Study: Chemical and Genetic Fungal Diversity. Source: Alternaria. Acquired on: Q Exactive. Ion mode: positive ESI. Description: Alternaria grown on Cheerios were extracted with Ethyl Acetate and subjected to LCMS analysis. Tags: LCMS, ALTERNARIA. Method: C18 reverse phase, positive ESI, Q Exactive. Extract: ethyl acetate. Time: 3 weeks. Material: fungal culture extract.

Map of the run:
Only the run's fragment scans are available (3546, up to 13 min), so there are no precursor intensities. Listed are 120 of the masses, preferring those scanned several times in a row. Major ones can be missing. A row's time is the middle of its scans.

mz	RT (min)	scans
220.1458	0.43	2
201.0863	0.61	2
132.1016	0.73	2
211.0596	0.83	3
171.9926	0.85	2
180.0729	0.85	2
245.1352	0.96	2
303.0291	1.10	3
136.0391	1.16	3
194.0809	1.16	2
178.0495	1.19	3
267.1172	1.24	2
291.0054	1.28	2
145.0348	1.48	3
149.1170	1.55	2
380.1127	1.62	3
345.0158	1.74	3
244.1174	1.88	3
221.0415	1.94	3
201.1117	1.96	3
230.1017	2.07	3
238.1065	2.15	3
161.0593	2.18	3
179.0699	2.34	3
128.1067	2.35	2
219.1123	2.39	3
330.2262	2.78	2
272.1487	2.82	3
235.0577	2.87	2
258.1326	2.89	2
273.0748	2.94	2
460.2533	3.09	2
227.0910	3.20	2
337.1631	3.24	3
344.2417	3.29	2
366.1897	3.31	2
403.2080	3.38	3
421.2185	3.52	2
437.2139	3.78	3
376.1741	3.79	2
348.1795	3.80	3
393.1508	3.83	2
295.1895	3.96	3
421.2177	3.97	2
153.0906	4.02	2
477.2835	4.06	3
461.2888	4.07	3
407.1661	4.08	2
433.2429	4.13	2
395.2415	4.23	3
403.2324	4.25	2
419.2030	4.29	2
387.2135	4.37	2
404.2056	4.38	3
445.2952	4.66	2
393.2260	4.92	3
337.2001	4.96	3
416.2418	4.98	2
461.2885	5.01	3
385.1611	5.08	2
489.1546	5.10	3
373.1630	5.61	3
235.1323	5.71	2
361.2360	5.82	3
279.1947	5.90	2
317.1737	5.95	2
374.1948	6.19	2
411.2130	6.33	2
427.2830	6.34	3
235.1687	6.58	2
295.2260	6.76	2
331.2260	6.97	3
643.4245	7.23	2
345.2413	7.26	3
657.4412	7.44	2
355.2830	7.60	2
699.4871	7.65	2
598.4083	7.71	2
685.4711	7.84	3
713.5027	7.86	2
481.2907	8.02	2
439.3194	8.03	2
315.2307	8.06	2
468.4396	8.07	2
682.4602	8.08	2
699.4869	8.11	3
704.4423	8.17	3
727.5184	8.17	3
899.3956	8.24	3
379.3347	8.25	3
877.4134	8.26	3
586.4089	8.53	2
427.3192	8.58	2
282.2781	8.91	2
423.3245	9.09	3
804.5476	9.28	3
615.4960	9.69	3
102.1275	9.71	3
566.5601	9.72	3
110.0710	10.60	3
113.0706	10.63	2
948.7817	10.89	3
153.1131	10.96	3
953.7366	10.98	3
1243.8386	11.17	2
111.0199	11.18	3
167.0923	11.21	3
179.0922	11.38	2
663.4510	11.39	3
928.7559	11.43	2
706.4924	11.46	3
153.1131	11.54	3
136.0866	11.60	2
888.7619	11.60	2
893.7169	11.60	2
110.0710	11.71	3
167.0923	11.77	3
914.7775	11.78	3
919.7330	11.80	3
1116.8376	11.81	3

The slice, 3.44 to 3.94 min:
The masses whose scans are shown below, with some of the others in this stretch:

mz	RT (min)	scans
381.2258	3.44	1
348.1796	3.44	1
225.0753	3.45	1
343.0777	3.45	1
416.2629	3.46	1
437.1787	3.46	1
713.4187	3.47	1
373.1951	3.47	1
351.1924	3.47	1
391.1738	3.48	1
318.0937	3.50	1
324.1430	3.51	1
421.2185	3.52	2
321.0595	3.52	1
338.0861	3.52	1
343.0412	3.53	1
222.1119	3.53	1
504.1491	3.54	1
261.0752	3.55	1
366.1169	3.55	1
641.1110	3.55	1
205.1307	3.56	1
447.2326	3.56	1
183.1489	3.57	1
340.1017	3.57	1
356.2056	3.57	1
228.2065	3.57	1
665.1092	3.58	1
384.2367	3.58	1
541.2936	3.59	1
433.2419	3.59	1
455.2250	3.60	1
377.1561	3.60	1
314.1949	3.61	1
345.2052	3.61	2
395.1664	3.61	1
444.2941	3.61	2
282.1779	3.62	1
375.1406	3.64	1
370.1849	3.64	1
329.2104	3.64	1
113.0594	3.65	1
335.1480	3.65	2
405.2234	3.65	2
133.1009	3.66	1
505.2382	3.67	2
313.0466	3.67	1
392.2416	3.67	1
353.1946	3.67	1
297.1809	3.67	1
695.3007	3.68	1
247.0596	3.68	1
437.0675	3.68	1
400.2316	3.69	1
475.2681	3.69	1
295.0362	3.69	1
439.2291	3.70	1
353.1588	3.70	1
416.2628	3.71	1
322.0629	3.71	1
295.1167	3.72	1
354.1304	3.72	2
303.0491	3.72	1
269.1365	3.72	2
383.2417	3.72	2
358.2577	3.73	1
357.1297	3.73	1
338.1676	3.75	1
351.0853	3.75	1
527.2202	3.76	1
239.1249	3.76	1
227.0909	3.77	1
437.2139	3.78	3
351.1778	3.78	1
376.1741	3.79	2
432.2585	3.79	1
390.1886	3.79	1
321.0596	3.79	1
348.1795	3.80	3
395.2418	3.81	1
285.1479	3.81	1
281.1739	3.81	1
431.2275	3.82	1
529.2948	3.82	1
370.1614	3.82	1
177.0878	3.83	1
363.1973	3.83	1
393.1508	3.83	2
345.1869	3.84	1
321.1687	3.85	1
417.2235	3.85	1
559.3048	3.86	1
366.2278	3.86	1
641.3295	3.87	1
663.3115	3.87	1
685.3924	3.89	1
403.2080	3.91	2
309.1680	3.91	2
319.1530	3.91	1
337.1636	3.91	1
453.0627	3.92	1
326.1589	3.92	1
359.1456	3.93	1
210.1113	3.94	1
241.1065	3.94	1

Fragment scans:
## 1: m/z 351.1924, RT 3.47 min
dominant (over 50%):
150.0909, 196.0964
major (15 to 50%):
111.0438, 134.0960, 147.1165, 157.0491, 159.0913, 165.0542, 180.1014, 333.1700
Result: By mass alone: 159.0913 C10H11N2+, 157.0491 C7H9O4+, 150.0909 C9H12NO+, 147.1165 C11H15+, 134.0960 C9H12N+, 111.0438 C6H7O2+. Often a marker: 159.0913 (tryptophan immonium); isomers are possible.

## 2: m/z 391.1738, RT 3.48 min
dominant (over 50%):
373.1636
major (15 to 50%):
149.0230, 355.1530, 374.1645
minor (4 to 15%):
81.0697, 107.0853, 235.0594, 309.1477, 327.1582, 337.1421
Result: Likely formula C21H26O7 ([M+H]+, ion C21H27O7+).
Peak assignments:
  373.1636 C21H25O6+ loss of H2O
  355.1530 C21H23O5+ loss of 2 H2O
  337.1421 C21H21O4+ loss of 3 H2O
  327.1582 C20H23O4+ loss of CH2O2 + H2O
  309.1477 C20H21O3+
  235.0594 C12H11O5+
  149.0230 C8H5O3+
  107.0853 C8H11+
  81.0697 C6H9+

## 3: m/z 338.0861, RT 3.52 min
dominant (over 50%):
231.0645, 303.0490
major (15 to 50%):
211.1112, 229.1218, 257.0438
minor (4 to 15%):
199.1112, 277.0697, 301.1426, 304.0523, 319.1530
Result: Tentatively alternarian acid, COc1cc(O)c(C(=O)O)c(-c2c(C)cc(C(=O)O)oc2=O)c1 or a related isomer (C15H12O8, [M+NH4]+).
Candidates for C15H12O8 [M+NH4]+, with the chance of each:
  alternarian acid, COc1cc(O)c(C(=O)O)c(-c2c(C)cc(C(=O)O)oc2=O)c1: 39%
  COc1cc(O)cc(-c2c(C)cc(C(=O)O)oc2=O)c1C(=O)O: 6%
  COc1cc(O)c2c(=O)oc(C(=O)O)c(C(C)=CC(=O)O)c2c1: 5%
  COc1cc(O)c(C(=O)O)c(-c2c(C)cc(=O)oc2C(=O)O)c1: 3%
  none of these: 47%
Peak assignments:
  303.0490 C15H11O7+ loss of H2O + NH3
  277.0697 C14H13O6+ loss of CH3NO2
  257.0438 C14H9O5+
  231.0645 C13H11O4+

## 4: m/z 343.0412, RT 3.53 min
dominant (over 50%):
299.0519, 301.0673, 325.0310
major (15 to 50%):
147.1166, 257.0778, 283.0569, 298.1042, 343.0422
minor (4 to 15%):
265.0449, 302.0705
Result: Comes out with scan 3, and the two masses fit one molecule, C15H12O8, as [M+NH4]+ there and [M+Na]+ here. So this ion is probably C15H12NaO8+.
Peak assignments:
  343.0422 precursor
  325.0310 C15H10NaO7+ loss of H2O
  299.0519 C14H12NaO6+ loss of CO2

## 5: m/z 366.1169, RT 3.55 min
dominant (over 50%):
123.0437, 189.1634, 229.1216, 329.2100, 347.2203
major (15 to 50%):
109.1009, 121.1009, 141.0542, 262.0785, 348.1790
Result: Likely formula C17H19NO8 ([M+H]+, ion C17H20NO8+). This scan alone may not settle the call.
Peak assignments:
  229.1216 C15H17O2+
  141.0542 C7H9O3+
  123.0437 C7H7O2+
  121.1009 C9H13+
  109.1009 C8H13+

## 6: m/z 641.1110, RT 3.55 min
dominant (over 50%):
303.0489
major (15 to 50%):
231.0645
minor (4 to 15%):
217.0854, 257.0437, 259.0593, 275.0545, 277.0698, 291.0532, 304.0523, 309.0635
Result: Comes out with scan 3, and the two masses fit one molecule, C15H12O8, as [M+NH4]+ there and [2M+H]+ here. That would make the ion C30H25O16+.
Peak assignments:
  303.0489 C15H11O7+
  277.0698 C14H13O6+
  275.0545 C14H11O6+
  259.0593 C14H11O5+
  257.0437 C14H9O5+
  231.0645 C13H11O4+
  217.0854 C13H13O3+

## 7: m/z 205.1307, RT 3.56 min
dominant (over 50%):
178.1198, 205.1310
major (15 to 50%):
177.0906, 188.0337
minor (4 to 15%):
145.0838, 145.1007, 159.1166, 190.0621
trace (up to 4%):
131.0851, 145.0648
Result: Ion formula probably C10H18N2NaO+. This scan alone may not settle the call.
Peak assignments:
  205.1310 precursor
  178.1198 C9H17NNaO+ loss of HCN
  131.0851 C10H11+

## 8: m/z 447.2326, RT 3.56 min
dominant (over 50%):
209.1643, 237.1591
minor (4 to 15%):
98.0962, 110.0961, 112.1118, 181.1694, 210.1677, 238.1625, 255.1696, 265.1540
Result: Formula candidates: C20H35N2O9+, score 0.58. Under C20H35N2O9+: fragment formulas: 265.1540 C14H21N2O3+, 255.1696 C13H23N2O3+, 237.1591 C13H21N2O2+, 209.1643 C12H21N2O+, 181.1694 C11H21N2+, 112.1118 C7H14N+, 110.0961 C7H12N+, 98.0962 C6H12N+.

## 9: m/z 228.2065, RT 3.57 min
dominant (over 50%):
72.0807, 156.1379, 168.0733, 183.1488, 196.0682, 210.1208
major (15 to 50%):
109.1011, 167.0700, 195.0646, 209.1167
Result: Composition C12H26N3O+; not identified further. This scan alone may not settle the call. Much of the strong signal is not assigned to this ion.

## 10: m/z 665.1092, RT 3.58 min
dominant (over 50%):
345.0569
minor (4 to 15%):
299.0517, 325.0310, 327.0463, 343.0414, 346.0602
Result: Likely formula C30H26O16 ([M+Na]+, ion C30H26NaO16+).
Peak assignments:
  345.0569 C15H14NaO8+
  343.0414 C15H12NaO8+
  327.0463 C15H12NaO7+
  325.0310 C15H10NaO7+
  299.0517 C14H12NaO6+

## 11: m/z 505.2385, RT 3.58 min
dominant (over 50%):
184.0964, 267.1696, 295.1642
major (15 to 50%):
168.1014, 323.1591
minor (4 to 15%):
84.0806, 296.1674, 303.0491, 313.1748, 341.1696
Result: By mass alone: 84.0806 C5H10N+.

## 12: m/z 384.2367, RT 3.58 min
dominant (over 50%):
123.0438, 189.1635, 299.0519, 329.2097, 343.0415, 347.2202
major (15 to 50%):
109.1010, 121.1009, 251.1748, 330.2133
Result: Composition C20H34NO6+; not identified further. This scan alone may not settle the call.

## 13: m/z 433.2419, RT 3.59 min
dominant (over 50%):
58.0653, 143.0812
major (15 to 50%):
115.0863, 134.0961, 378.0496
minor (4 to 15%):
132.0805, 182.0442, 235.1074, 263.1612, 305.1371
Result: Likely formula C22H32N4O5 ([M+H]+, ion C22H33N4O5+). This scan alone may not settle the call.
Peak assignments:
  305.1371 C17H21O5+
  263.1612 C14H21N3O2+•
  235.1074 C12H15N2O3+
  182.0442 C8H8NO4+
  143.0812 C6H11N2O2+
  134.0961 C9H12N+
  132.0805 C9H10N+
  115.0863 C5H11N2O+
  58.0653 C3H8N+

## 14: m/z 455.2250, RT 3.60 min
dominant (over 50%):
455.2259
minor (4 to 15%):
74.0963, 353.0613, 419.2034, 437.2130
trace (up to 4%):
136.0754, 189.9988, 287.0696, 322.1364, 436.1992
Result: Appears at about the same time as scan 13, and the two masses fit one molecule, C22H32N4O5, as [M+H]+ there and [M+Na]+ here. From this scan alone: Precursor loses 2 H2O to 419.2034. By mass alone: 136.0754 C8H10NO+, 74.0963 C4H12N+. Often a marker: 136.0754 (tyrosine immonium); isomers are possible.

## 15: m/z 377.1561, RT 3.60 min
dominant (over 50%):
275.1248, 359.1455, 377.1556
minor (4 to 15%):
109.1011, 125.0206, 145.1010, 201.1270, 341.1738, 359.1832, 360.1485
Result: Likely formula C18H26O7 ([M+Na]+, ion C18H26NaO7+). This scan alone may not settle the call.
Peak assignments:
  377.1556 precursor
  359.1455 C18H24NaO6+ loss of H2O
  275.1248 C14H20NaO4+
  201.1270 C14H17O+
  145.1010 C11H13+
  125.0206 C4H6NaO3+
  109.1011 C8H13+

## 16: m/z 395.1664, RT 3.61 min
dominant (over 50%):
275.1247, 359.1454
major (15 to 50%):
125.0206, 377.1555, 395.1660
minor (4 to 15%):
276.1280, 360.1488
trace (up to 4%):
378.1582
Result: Likely formula C18H28O8 ([M+Na]+, ion C18H28NaO8+).
Peak assignments:
  395.1660 precursor
  377.1555 C18H26NaO7+ loss of H2O
  275.1247 C14H20NaO4+
  125.0206 C4H6NaO3+

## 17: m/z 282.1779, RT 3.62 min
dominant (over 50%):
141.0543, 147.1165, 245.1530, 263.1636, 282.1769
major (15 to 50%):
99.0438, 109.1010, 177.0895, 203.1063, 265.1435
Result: By mass alone: 109.1010 C8H13+, 99.0438 C5H7O2+.

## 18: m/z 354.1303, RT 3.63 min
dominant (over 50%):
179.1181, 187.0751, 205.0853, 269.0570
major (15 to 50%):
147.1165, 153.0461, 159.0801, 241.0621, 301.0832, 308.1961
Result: Reads as calcium adduct ion (CaC11H26N2O8+).

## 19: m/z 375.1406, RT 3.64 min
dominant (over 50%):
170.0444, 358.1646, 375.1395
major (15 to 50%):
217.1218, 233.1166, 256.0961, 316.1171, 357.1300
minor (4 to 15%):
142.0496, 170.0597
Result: Ion formula probably C18H24NaO7+. This scan alone may not settle the call.

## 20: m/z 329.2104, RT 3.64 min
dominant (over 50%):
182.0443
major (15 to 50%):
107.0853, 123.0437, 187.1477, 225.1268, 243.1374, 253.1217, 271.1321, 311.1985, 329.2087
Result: Composition C21H29O3+; not identified further.
Peak assignments:
  329.2087 precursor
  311.1985 C21H27O2+ loss of H2O
  271.1321 C17H19O3+ loss of C4H10
  243.1374 C16H19O2+ loss of C5H10O
  225.1268 C16H17O+
  187.1477 C14H19+
  123.0437 C7H7O2+
  107.0853 C8H11+

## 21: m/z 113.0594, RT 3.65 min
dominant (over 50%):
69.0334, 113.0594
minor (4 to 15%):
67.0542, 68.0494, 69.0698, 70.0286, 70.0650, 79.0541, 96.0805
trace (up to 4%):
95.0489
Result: [M+H-H2O]+ of C6H10O3; best candidate, uncertain: (Hydroxyethyl)methacrylate, C=C(C)C(=O)OCCO.
Candidates for C6H10O3 [M+H-H2O]+, with the chance of each:
  (Hydroxyethyl)methacrylate, C=C(C)C(=O)OCCO: 67%
  none of these: 33%
Peak assignments:
  113.0594 precursor
  95.0489 C6H7O+ loss of H2O
  69.0698 C5H9+ loss of CO2
  69.0334 C4H5O+ loss of C2H4O
  67.0542 C5H7+ loss of CH2O2

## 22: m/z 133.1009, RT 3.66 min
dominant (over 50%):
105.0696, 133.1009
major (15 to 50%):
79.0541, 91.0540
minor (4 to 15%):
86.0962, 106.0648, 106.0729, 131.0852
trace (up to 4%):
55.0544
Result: Precursor loses C2H4 to 105.0696, C3H6 to 91.0540. By mass alone: 131.0852 C10H11+, 105.0696 C8H9+, 91.0540 C7H7+, 79.0541 C6H7+. Often a marker: 91.0540 (benzyl or tropylium); isomers are possible.

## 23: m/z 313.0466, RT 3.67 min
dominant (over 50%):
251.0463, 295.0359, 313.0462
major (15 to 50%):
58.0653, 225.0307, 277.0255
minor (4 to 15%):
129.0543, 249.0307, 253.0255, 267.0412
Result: Likely formula C14H13ClO6 ([M+H]+, ion C14H14ClO6+).
Peak assignments:
  313.0462 precursor
  295.0359 C14H12ClO5+ loss of H2O
  277.0255 C14H10ClO4+ loss of 2 H2O
  267.0412 C13H12ClO4+ loss of CH2O2
  253.0255 C12H10ClO4+ loss of C2H4O2
  251.0463 C13H12ClO3+ loss of CH2O3
  249.0307 C13H10ClO3+ loss of CH2O2 + H2O
  225.0307 C11H10ClO3+ loss of C3H4O3
  129.0543 C6H9O3+

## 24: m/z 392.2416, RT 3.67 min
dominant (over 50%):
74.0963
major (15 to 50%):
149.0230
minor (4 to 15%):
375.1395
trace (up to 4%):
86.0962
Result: Likely formula C22H33NO5 ([M+H]+, ion C22H34NO5+). This scan alone may not settle the call.
Peak assignments:
  149.0230 C8H5O3+
  74.0963 C4H12N+

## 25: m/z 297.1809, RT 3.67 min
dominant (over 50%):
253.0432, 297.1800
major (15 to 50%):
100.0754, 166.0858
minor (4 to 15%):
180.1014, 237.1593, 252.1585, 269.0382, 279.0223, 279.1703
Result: Precursor loses H2O to 279.1703, CH3NO to 252.1585, C2H4O2 to 237.1593. By mass alone: 100.0754 C5H10NO+.

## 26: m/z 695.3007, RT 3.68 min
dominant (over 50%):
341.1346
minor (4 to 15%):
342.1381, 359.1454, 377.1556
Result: Formula candidates: C33H47N2O14+, score 0.20.

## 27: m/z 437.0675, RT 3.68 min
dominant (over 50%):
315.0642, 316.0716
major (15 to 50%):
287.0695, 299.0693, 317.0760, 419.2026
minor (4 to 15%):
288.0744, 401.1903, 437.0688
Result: Formula candidates: C15H21N2O9S2+, score 0.15.

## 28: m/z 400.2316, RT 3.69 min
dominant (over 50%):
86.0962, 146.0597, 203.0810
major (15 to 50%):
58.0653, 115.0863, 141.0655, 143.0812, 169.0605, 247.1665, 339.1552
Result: Composition C20H34NO7+; not identified further. This scan alone may not settle the call.

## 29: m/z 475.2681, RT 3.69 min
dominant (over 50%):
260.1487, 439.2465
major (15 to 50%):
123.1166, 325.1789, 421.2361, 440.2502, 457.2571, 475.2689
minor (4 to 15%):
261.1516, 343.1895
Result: Ion formula probably C27H39O7+.
Peak assignments:
  475.2689 precursor
  457.2571 C27H37O6+ loss of H2O
  439.2465 C27H35O5+ loss of 2 H2O
  421.2361 C27H33O4+ loss of 3 H2O
  343.1895 C21H27O4+
  325.1789 C21H25O3+
  123.1166 C9H15+

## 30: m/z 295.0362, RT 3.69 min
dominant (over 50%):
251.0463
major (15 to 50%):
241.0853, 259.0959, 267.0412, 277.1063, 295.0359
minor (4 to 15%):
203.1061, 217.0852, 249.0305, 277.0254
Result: Elutes with scan 23, and together they fit one molecule, C14H13ClO6, as [M+H]+ there and [M+H-H2O]+ here. The ion is then C14H12ClO5+.

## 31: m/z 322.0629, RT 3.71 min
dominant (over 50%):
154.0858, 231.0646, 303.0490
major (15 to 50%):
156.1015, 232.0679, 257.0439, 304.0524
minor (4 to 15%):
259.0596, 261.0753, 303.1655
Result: Reads as calcium adduct ion (CaC10H20NO6S+).

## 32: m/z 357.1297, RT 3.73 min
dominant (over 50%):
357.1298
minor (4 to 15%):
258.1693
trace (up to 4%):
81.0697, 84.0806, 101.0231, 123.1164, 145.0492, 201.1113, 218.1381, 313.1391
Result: Likely formula C18H22O6 ([M+Na]+, ion C18H22NaO6+).

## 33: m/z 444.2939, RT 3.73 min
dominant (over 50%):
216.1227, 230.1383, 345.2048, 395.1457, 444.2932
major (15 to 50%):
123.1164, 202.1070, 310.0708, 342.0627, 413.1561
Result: Ion formula probably C23H42NO7+. This ion alone may not settle the call.
Peak assignments:
  444.2932 precursor
  345.2048 C21H29O4+
  230.1383 C11H20NO4+
  216.1227 C10H18NO4+
  202.1070 C9H16NO4+
  123.1164 C9H15+

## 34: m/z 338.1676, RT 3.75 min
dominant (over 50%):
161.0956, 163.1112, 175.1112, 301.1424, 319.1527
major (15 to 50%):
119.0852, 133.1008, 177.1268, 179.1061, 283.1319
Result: Ion formula probably C18H25O6+. What was isolated is the M+1 isotope of that ion.

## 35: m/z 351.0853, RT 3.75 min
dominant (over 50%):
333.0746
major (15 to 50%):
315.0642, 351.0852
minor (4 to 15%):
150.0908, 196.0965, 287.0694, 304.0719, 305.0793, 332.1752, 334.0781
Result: Likely formula C20H14O6 ([M+H]+, ion C20H15O6+).
Candidates for C20H14O6 [M+H]+, with the chance of each:
  4,7,8,9,10-pentahydroxy-8,9-dihydro-7H-perylen-3-one, O=C1C=Cc2c3ccc(O)c4c3c(c3ccc(O)c1c23)C(O)C(O)C4O: 23%
  Stemphyltoxin II, O=C1CCC2(O)c3c(ccc(O)c31)-c1ccc(O)c3c1C2C1OC1C3=O: 20%
  Alteichin, O=C1CC(O)C2c3c(ccc(O)c31)-c1ccc(O)c3c1C2(O)C=CC3=O: 16%
  none of these: 41%
Peak assignments:
  351.0852 precursor
  333.0746 C20H13O5+ loss of H2O
  315.0642 C20H11O4+ loss of 2 H2O
  305.0793 C19H13O4+ loss of CH2O2
  304.0719 C19H12O4+•
  287.0694 C19H11O3+ loss of CH2O2 + H2O

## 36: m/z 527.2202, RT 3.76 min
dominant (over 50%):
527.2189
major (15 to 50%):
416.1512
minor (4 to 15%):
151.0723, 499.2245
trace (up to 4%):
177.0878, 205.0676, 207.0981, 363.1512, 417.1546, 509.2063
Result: Ion formula probably C22H36N2NaO11+.
Peak assignments:
  527.2189 precursor
  499.2245 C21H36N2NaO10+ loss of CO
  416.1512 C16H27NNaO10+
  363.1512 C16H24N2NaO6+
  207.0981 C10H16NaO3+
  205.0676 C6H14NaO6+
  177.0878 C9H14NaO2+
  151.0723 C7H12NaO2+

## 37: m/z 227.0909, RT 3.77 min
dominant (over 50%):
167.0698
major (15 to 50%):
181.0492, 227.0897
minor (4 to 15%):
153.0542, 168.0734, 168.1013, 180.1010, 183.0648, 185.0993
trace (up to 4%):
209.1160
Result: Likely formula C11H14O5 ([M+H]+, ion C11H15O5+).
Peak assignments:
  227.0897 precursor
  183.0648 C9H11O4+ loss of C2H4O
  181.0492 C9H9O4+ loss of C2H6O
  167.0698 C9H11O3+ loss of C2H4O2
  153.0542 C8H9O3+ loss of C3H6O2

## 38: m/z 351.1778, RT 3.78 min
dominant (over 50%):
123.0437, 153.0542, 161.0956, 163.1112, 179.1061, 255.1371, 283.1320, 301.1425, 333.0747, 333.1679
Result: Likely formula C19H26O6 ([M+H]+, ion C19H27O6+).
Candidates for C19H26O6 [M+H]+, with the chance of each:
  COC(=O)C(C)=CCCC(C)=CCC1(CC(=O)O)CC(=O)CCC1=O: 7%
  C=C(CCC(=O)O)C1CCC2(C)OC3=C(CC12)C(=O)C(OC)CC3O (in silico): 3%
  none of these: 90%
Peak assignments:
  333.1679 C19H25O5+ loss of H2O
  301.1425 C18H21O4+
  283.1320 C18H19O3+
  255.1371 C17H19O2+
  179.1061 C11H15O2+
  163.1112 C11H15O+
  161.0956 C11H13O+
  153.0542 C8H9O3+
  123.0437 C7H7O2+

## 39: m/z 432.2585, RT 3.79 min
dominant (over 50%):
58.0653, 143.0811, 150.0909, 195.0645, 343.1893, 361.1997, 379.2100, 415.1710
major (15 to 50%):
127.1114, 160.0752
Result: Ion formula probably C21H38NO8+.
Peak assignments:
  379.2100 C21H31O6+ loss of 2 H2O + NH3
  361.1997 C21H29O5+
  343.1893 C21H27O4+
  195.0645 C10H11O4+
  160.0752 C10H10NO+
  150.0909 C9H12NO+
  127.1114 C8H15O+

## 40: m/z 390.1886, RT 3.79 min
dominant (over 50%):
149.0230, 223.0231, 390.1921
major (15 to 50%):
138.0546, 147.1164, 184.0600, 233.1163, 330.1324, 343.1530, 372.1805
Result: Ion formula probably C21H28NO6+. This spectrum alone may not be enough to confirm it.
Peak assignments:
  390.1921 precursor
  372.1805 C21H26NO5+ loss of H2O
  343.1530 C20H23O5+ loss of CH5NO
  330.1324 C18H20NO5+ loss of C3H8O
  233.1163 C14H17O3+
  223.0231 C10H7O6+
  184.0600 C8H10NO4+
  149.0230 C8H5O3+
  147.1164 C11H15+
  138.0546 C7H8NO2+

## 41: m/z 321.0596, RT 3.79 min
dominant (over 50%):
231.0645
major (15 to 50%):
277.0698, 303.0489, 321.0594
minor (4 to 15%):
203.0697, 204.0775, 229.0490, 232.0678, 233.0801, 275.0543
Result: Tentatively alternarian acid, COc1cc(O)c(C(=O)O)c(-c2c(C)cc(C(=O)O)oc2=O)c1 or a related isomer (C15H12O8, [M+H]+).
Candidates for C15H12O8 [M+H]+, with the chance of each:
  alternarian acid, COc1cc(O)c(C(=O)O)c(-c2c(C)cc(C(=O)O)oc2=O)c1: 10%
  Alternatain B, COc1cc(O)c(C(=O)O)c(-c2cc(=O)oc(C(=O)O)c2C)c1: 5%
  none of these: 85%
Peak assignments:
  321.0594 precursor
  303.0489 C15H11O7+ loss of H2O
  277.0698 C14H13O6+ loss of CO2
  275.0543 C14H11O6+ loss of CH2O2
  233.0801 C13H13O4+ loss of C2O4
  231.0645 C13H11O4+ loss of C2H2O4
  229.0490 C13H9O4+ loss of C2H4O4
  203.0697 C12H11O3+

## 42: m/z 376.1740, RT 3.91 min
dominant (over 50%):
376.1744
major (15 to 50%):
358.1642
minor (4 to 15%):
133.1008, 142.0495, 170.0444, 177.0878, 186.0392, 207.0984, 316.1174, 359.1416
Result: Likely formula C20H25NO6 ([M+H]+, ion C20H26NO6+).
Peak assignments:
  376.1744 precursor
  358.1642 C20H24NO5+ loss of H2O
  316.1174 C17H18NO5+ loss of C3H8O
  186.0392 C7H8NO5+
  170.0444 C7H8NO4+
  142.0495 C6H8NO3+
  133.1008 C10H13+

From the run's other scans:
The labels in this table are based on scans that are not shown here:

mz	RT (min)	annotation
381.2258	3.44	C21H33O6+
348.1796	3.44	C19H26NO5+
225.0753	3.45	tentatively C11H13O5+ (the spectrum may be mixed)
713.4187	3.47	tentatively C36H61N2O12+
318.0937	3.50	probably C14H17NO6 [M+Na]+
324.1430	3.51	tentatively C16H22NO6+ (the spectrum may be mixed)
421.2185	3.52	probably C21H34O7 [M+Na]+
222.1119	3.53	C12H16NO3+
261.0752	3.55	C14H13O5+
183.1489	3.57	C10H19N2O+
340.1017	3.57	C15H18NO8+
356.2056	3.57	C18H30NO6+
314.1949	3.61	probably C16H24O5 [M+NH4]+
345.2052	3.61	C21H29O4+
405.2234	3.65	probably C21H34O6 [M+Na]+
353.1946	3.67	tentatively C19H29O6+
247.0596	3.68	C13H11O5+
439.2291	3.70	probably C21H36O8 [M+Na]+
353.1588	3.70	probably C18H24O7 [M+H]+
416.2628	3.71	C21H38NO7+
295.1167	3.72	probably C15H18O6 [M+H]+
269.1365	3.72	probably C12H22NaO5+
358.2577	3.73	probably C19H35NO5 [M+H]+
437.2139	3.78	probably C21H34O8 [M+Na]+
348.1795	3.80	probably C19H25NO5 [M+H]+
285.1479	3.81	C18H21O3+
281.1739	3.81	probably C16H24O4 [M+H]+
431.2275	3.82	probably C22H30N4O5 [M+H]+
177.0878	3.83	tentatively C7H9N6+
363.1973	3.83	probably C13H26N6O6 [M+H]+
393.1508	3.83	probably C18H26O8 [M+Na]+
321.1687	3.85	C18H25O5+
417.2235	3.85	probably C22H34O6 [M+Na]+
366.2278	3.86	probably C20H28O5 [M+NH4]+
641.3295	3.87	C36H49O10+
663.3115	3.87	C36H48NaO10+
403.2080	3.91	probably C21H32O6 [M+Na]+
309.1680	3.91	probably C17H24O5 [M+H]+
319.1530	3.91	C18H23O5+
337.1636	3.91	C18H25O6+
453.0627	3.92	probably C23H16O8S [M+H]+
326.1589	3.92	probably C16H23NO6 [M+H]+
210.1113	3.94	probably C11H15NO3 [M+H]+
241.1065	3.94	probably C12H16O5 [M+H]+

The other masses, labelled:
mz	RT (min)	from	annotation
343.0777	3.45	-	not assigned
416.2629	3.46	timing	probably [M+NH4]+ of the molecule that gives 421.2185 (C21H34O7)
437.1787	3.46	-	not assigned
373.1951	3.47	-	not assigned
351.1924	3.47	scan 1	not assigned
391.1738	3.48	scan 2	probably C21H26O7 [M+H]+
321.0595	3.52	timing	probably [M+H]+ of the molecule that gives 338.0861 (tentatively alternarian acid or an isomer)
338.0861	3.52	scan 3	tentatively alternarian acid or an isomer, C15H12O8 [M+NH4]+
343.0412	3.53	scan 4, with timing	probably [M+Na]+ of the molecule that gives 338.0861 (tentatively alternarian acid or an isomer)
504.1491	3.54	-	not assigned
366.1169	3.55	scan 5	probably C17H19NO8 [M+H]+
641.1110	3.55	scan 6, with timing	probably [2M+H]+ of the molecule that gives 338.0861 (tentatively alternarian acid or an isomer)
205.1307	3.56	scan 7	tentatively C10H18N2NaO+
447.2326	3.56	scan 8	not assigned
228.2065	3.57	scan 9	probably C12H26N3O+ (the spectrum may be mixed)
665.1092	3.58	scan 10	probably C30H26O16 [M+Na]+
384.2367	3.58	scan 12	probably C20H34NO6+
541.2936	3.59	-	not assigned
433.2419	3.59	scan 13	probably C22H32N4O5 [M+H]+
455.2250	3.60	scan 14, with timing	probably [M+Na]+ of the molecule that gives 433.2419 (C22H32N4O5)
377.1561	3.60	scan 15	probably C18H26O7 [M+Na]+
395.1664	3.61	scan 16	probably C18H28O8 [M+Na]+
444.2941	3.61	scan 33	tentatively C23H42NO7+
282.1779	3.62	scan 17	not assigned
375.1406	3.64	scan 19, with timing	probably [M+Na]+ of the molecule that gives 353.1588 (C18H24O7)
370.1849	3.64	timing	probably [M+NH4]+ of the molecule that gives 353.1588 (C18H24O7)
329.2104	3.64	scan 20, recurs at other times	C21H29O3+ (perhaps background, or a peak's tail)
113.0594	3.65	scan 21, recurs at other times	tentatively (Hydroxyethyl)methacrylate, C6H10O3 [M+H-H2O]+, usually a lab contaminant (perhaps background, or a peak's tail)
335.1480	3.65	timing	probably [M+H]+ of the molecule that gives 357.1297 (C18H22O6)
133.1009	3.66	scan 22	not assigned
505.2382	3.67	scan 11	not assigned
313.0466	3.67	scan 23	probably C14H13ClO6 [M+H]+
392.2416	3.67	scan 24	probably C22H33NO5 [M+H]+
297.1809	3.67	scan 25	not assigned
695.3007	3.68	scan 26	not assigned
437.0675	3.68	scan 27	not assigned
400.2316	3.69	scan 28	probably C20H34NO7+
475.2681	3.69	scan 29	tentatively C27H39O7+
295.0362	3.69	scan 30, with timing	probably [M+H-H2O]+ of the molecule that gives 313.0466 (C14H13ClO6)
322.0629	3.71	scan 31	probably a calcium adduct ion
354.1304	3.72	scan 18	probably a calcium adduct ion
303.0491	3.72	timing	probably [M+H-H2O]+ of the molecule that gives 321.0596 (tentatively alternarian acid or an isomer)
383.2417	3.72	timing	probably [M+H]+ of the molecule that gives 405.2234 (C21H34O6)
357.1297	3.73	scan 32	probably C18H22O6 [M+Na]+
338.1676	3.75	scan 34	perhaps an isotope peak of C18H25O6+
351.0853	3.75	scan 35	probably C20H14O6 [M+H]+
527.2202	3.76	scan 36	tentatively C22H36N2NaO11+
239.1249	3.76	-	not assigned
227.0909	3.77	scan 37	probably C11H14O5 [M+H]+
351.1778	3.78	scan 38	probably C19H26O6 [M+H]+
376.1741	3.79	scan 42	probably C20H25NO6 [M+H]+
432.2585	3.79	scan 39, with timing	probably [M+NH4]+ of the molecule that gives 437.2139 (C21H34O8)
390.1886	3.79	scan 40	tentatively C21H28NO6+
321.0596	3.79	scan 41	tentatively alternarian acid or an isomer, C15H12O8 [M+H]+
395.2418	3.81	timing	probably [M+H]+ of the molecule that gives 417.2235 (C22H34O6)
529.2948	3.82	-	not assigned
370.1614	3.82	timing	probably [M+Na]+ of the molecule that gives 348.1795 (C19H25NO5)
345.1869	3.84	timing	probably [M+H-H2O]+ of the molecule that gives 363.1973 (C13H26N6O6)
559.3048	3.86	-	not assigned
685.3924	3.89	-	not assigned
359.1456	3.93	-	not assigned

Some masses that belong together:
- At 3.52 min, 2 masses probably come from one molecule, C21H34O7: 421.2185 [M+Na]+ and 416.2629 [M+NH4]+.
- At 3.52 min, 4 masses probably come from one molecule, tentatively alternarian acid or an isomer (C15H12O8): 338.0861 [M+NH4]+, 321.0595 [M+H]+, 343.0412 [M+Na]+ and 641.1110 [2M+H]+.
- At 3.59 min, 2 masses probably come from one molecule, C22H32N4O5: 433.2419 [M+H]+ and 455.2250 [M+Na]+.
- At 3.65 min, 2 masses probably come from one molecule, C21H34O6: 405.2234 [M+Na]+ and 383.2417 [M+H]+.
- At 3.67 min, 2 masses probably come from one molecule, C14H13ClO6: 313.0466 [M+H]+ and 295.0362 [M+H-H2O]+.
- At 3.70 min, 3 masses probably come from one molecule, C18H24O7: 353.1588 [M+H]+, 375.1406 [M+Na]+ and 370.1849 [M+NH4]+.
- At 3.73 min, 2 masses probably come from one molecule, C18H22O6: 357.1297 [M+Na]+ and 335.1480 [M+H]+.
- At 3.78 min, 2 masses probably come from one molecule, C21H34O8: 437.2139 [M+Na]+ and 432.2585 [M+NH4]+.
- At 3.79 min, 2 masses probably come from one molecule, tentatively alternarian acid or an isomer (C15H12O8): 321.0596 [M+H]+ and 303.0491 [M+H-H2O]+.
- At 3.80 min, 2 masses probably come from one molecule, C19H25NO5: 348.1795 [M+H]+ and 370.1614 [M+Na]+.
- At 3.83 min, 2 masses probably come from one molecule, C13H26N6O6: 363.1973 [M+H]+ and 345.1869 [M+H-H2O]+.
- At 3.85 min, 2 masses probably come from one molecule, C22H34O6: 417.2235 [M+Na]+ and 395.2418 [M+H]+.